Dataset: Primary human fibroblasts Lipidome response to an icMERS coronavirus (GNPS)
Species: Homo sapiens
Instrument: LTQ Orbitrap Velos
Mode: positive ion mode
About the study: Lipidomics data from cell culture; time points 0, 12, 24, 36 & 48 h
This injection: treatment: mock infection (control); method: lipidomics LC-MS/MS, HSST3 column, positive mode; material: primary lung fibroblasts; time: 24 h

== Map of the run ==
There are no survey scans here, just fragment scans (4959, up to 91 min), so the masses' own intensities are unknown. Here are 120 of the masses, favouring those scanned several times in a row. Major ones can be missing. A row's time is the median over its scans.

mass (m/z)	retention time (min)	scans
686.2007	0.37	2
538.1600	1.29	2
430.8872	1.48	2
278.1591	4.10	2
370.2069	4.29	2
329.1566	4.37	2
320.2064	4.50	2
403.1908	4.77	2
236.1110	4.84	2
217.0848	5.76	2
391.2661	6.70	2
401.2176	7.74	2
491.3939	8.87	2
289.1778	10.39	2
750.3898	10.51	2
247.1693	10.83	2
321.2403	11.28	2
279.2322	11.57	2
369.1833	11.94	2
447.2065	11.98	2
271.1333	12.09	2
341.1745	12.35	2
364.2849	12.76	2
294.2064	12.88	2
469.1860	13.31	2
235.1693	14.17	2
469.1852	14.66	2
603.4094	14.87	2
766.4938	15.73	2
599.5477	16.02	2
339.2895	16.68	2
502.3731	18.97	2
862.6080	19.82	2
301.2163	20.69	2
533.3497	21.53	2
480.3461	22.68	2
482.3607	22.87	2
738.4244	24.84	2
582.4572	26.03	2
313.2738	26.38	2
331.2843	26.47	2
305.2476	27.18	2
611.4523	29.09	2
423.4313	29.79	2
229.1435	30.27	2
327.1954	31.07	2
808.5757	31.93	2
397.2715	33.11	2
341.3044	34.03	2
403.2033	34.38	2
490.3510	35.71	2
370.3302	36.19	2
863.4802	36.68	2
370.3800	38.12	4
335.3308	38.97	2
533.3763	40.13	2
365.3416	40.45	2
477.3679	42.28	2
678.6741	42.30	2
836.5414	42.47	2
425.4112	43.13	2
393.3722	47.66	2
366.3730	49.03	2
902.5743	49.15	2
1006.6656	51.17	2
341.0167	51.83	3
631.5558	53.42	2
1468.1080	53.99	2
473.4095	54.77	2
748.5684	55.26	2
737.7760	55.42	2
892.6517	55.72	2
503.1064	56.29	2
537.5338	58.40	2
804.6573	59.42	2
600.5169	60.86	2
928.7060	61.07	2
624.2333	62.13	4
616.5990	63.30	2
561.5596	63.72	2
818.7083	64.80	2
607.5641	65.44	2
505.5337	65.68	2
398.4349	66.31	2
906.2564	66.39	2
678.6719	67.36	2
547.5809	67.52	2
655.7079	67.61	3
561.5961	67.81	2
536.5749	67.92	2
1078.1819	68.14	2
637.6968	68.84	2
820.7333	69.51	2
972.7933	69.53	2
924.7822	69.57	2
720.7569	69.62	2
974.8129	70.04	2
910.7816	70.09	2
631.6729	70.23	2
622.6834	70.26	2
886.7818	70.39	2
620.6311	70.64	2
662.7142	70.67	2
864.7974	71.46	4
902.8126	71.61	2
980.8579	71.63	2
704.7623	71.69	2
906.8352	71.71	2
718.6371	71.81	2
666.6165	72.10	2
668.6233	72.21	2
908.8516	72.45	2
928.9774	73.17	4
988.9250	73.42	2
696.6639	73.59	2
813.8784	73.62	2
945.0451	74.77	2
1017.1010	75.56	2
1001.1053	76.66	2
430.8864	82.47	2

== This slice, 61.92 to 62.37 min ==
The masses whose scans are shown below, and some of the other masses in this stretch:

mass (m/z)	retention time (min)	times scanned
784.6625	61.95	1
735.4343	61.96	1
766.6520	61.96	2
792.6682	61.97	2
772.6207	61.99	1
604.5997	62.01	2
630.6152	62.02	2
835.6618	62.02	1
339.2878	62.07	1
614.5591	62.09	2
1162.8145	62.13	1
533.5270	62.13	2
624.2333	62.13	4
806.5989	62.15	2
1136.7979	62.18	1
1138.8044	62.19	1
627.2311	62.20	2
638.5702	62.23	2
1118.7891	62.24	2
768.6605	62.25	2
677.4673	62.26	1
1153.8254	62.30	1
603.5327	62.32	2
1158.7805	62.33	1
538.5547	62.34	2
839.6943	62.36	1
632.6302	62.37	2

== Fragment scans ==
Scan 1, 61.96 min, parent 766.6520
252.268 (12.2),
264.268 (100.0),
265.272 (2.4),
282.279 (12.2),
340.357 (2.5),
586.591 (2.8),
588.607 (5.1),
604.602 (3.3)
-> Ion C46H88NO7+, likely [M+H-H2O]+ of C46H89NO8; structure open. A better scan would help confirm this.
Peaks: 252.268 = C17H34N+ | 264.268 = C18H34N+ | 282.279 = C18H36NO+ | 588.607 = C40H78NO+

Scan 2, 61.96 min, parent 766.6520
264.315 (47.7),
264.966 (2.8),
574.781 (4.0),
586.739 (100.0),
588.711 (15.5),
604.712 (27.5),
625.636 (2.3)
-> The ion is C46H88NO7+. A better scan would help confirm this. Some main peaks are unassigned, so the spectrum may be mixed.

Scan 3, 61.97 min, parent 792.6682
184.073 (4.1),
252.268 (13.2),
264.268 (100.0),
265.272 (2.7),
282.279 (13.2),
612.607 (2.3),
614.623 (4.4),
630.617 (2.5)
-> Ion C48H90NO7+, likely [M+H-H2O]+ of C48H91NO8; structure open. A better scan would help confirm this.
Peaks: 252.268 = C17H34N+ | 264.268 = C18H34N+ | 282.279 = C18H36NO+ | 614.623 = C42H80NO+

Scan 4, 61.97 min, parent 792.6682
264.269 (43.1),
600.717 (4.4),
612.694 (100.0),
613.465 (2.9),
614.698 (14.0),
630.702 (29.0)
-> Tentative composition C48H90NO7+. Some main peaks are unassigned, so the spectrum may be mixed.

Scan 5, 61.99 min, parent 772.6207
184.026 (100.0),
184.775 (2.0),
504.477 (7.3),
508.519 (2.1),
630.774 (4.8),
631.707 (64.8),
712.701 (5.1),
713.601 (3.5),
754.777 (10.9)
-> Tentative composition C44H87NO7P+. A better scan would help confirm this.

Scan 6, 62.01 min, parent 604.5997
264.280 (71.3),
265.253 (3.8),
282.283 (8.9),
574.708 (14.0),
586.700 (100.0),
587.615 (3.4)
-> Reads as inorganic or metal-containing ion.

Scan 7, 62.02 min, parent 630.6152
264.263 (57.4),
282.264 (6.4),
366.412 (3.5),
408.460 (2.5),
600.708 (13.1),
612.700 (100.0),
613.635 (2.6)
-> Tentative composition C42H80NO2+. A better scan would help confirm this. Some main peaks are unassigned, so the spectrum may be mixed.

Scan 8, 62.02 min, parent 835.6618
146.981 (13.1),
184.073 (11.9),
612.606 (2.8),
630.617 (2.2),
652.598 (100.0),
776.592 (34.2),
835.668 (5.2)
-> Likely the lipid SM 42:2;O2 (C47H93N2O6P, [M+Na]+). A better scan would help confirm this.
Peaks: 776.592 = C44H84NNaO6P+ | 835.668 = precursor

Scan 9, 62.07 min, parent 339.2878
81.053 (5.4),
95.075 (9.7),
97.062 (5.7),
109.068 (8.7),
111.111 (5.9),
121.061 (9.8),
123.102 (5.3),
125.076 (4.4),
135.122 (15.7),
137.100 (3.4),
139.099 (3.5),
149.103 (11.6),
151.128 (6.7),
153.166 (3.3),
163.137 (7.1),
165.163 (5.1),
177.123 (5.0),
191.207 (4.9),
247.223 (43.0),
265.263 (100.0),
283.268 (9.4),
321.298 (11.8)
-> The ion is C21H39O3+. A better scan would help confirm this. Some main peaks are unassigned, so the spectrum may be mixed.

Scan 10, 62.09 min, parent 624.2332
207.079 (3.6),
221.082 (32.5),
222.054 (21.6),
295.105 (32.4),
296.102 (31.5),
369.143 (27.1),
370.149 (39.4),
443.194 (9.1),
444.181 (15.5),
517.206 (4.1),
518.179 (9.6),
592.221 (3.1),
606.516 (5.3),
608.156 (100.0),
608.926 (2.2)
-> Reads as siloxane background ion. A better scan would help confirm this.

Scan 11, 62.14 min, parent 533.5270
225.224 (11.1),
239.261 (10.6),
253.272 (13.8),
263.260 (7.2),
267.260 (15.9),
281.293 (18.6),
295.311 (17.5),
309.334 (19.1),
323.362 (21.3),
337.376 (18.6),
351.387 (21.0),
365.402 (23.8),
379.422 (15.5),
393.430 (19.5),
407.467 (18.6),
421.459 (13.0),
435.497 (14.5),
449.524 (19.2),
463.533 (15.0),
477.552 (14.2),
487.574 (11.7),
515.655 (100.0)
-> The ion is C36H69O2+. A better scan would help confirm this. Some main peaks are unassigned, so the spectrum may be mixed.

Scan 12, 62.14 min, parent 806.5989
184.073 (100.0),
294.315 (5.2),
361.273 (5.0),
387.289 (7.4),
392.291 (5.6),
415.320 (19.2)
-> Tentative composition C47H85NO7P+.
Peaks: 184.073 = C5H15NO4P+ | 294.315 = C20H40N+ | 361.273 = C23H37O3+ | 387.289 = C25H39O3+ | 415.320 = C27H43O3+

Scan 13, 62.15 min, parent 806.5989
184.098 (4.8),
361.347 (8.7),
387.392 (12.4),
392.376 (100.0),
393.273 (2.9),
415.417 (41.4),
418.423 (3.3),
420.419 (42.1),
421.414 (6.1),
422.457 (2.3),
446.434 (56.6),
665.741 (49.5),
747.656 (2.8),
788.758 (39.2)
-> Tentative composition C47H85NO7P+. A better scan would help confirm this.

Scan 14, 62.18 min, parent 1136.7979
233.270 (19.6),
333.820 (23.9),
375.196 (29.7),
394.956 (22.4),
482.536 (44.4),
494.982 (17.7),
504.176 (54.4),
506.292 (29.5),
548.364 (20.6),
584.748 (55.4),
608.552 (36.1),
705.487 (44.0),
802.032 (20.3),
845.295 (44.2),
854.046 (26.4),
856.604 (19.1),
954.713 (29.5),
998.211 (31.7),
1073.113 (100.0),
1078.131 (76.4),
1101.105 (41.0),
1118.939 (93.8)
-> Tentative composition C60H114NO18+. Another ion of the same compound would help confirm this. Some main peaks are unassigned, so the spectrum may be mixed.

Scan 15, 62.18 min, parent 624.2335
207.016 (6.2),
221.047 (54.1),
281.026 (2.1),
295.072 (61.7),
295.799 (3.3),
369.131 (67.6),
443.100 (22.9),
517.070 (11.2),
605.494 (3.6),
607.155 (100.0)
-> Reads as siloxane background ion. A better scan would help confirm this.

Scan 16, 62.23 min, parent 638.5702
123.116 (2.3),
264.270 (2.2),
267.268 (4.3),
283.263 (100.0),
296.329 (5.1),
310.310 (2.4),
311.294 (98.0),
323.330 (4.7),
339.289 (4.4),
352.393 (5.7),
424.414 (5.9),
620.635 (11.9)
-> Ion C39H76NO5+, likely [M+NH4]+ of C39H72O5; structure open. A better scan would help confirm this.
Peaks: 267.268 = C18H35O+ | 283.263 = C18H35O2+ | 296.329 = C20H42N+ | 311.294 = C20H39O2+ | 323.330 = C22H43O+ | 339.289 = C21H39O3+ | 352.393 = C24H50N+ | 424.414 = C27H54NO2+

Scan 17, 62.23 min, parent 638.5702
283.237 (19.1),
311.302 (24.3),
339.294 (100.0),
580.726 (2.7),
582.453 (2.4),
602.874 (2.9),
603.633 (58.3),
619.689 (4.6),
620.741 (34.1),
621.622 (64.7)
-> The ion is C39H76NO5+.

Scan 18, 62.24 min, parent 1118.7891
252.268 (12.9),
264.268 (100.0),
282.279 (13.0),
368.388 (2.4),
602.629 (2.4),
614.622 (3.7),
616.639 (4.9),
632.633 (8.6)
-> [M+H-H2O]+ of C60H113NO18; a weak lead is CCCCCCCCCCCCCC=CC(O)C(COC1OC(CO)C(OC2OC(CO)C(OC3OC(CO)C(O)C(O)C3O)C(O)C2O)C(O)C1O)NC(=O)CCCCCCCCCCCCCCCCCCCCCCC or something close to it. Class: Sphingolipids.
Candidates for C60H113NO18 [M+H-H2O]+, with the chance of each: CCCCCCCCCCCCCC=CC(O)C(COC1OC(CO)C(OC2OC(CO)C(OC3OC(CO)C(O)C(O)C3O)C(O)C2O)C(O)C1O)NC(=O)CCCCCCCCCCCCCCCCCCCCCCC, p=13% | CCCCCCCCCCCCCC=CC(O)C(COC1OC(CO)C(O)C(OC2OC(CO)C(O)C(O)C2O)C1OC1OC(CO)C(O)C(O)C1O)NC(=O)CCCCCCCCCCCCCCCCCCCCCCC, p=7% | CCCCCCCCCCCCCC=CC(O)C(COC1OC(COC2OC(CO)C(OC3OC(CO)C(O)C(O)C3O)C(O)C2O)C(O)C(O)C1O)NC(=O)CCCCCCCCCCCCCCCCCCCCCCC, p=6% | iGb3Cer d18:1/24:0, CCCCCCCCCCCCCC=CC(O)C(COC1OC(CO)C(OC2OC(CO)C(O)C(OC3OC(CO)C(O)C(O)C3O)C2O)C(O)C1O)NC(=O)CCCCCCCCCCCCCCCCCCCCCCC, p=6% | something else, p=68%
Peaks: 252.268 = C17H34N+ | 264.268 = C18H34N+ | 282.279 = C18H36NO+ | 616.639 = C42H82NO+ | 632.633 = C42H82NO2+

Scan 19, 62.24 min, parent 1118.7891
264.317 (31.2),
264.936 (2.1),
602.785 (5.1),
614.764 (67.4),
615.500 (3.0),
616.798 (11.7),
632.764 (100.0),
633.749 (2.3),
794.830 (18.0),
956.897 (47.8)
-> The ion is C60H112NO17+. A better scan would help confirm this. Some main peaks are unassigned, so the spectrum may be mixed.

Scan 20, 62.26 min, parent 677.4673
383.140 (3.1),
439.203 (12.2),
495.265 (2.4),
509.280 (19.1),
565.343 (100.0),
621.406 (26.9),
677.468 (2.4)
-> Tentative composition C43H66O4P+.
Peaks: 439.203 = C26H32O4P+ | 509.280 = C31H42O4P+ | 565.343 = C35H50O4P+ | 621.406 = C39H58O4P+ | 677.468 = precursor

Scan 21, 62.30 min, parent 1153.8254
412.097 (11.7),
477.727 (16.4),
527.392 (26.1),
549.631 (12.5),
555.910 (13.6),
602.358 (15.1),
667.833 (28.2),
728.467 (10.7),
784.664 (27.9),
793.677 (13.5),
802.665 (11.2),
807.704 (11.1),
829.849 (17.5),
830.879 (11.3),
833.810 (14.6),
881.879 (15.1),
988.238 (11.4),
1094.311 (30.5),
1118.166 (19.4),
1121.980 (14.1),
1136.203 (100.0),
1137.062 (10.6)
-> Tentative composition C60H117N2O18+. Another ion of the same compound would help confirm this. Some main peaks are unassigned, so the spectrum may be mixed.

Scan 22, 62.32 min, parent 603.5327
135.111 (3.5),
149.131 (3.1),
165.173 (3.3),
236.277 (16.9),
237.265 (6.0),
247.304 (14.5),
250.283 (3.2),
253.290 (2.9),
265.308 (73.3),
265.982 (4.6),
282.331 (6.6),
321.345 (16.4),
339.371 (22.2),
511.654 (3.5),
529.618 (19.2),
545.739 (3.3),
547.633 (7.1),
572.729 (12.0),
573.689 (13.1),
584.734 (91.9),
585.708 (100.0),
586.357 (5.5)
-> The ion is C39H71O4+. A better scan would help confirm this. Some main peaks are unassigned, so the spectrum may be mixed.

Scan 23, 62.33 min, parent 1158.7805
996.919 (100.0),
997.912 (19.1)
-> Tentative composition C60H113NNaO18+. A better scan would help confirm this.

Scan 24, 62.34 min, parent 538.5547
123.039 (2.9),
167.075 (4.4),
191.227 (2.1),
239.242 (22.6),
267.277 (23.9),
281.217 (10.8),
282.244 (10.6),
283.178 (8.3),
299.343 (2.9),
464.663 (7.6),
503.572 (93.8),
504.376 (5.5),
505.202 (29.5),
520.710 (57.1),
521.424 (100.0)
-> Tentative composition C35H72NO2+. A better scan would help confirm this. Some main peaks are unassigned, so the spectrum may be mixed.

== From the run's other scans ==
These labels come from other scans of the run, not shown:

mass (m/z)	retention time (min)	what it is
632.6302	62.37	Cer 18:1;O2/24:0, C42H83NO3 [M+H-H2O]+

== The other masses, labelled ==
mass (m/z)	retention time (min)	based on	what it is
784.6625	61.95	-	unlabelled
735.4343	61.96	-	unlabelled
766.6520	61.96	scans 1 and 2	probably C46H89NO8 [M+H-H2O]+
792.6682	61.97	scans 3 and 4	probably C48H91NO8 [M+H-H2O]+
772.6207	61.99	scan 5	tentatively C44H87NO7P+
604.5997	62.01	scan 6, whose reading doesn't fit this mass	unlabelled
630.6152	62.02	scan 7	tentatively C42H80NO2+ (the spectrum may be mixed)
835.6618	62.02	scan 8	likely SM 42:2;O2, C47H93N2O6P [M+Na]+
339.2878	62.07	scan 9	probably C21H39O3+ (the spectrum may be mixed)
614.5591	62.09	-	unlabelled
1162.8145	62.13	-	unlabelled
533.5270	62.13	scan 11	probably C36H69O2+ (the spectrum may be mixed)
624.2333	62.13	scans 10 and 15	probably a siloxane background ion
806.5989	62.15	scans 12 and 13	tentatively C47H85NO7P+
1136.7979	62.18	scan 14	tentatively C60H114NO18+ (the spectrum may be mixed)
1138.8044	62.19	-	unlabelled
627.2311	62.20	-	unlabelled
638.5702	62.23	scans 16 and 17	probably C39H72O5 [M+NH4]+
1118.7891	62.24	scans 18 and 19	tentatively CCCCCCCCCCCCCC=CC(O)C(COC1OC(CO)C(OC2OC(CO)C(OC3OC(CO)C(O)C(O)C3O)C(O)C2O)C(O)C1O)NC(=O)CCCCCCCCCCCCCCCCCCCCCCC or an isomer, C60H113NO18 [M+H-H2O]+
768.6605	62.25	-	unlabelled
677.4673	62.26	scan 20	tentatively C43H66O4P+
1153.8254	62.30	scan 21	tentatively C60H117N2O18+ (the spectrum may be mixed)
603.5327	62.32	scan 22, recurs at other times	probably C39H71O4+ (the spectrum may be mixed) (perhaps background, or a peak's tail)
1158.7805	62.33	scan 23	tentatively C60H113NNaO18+
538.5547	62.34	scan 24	tentatively C35H72NO2+ (the spectrum may be mixed)
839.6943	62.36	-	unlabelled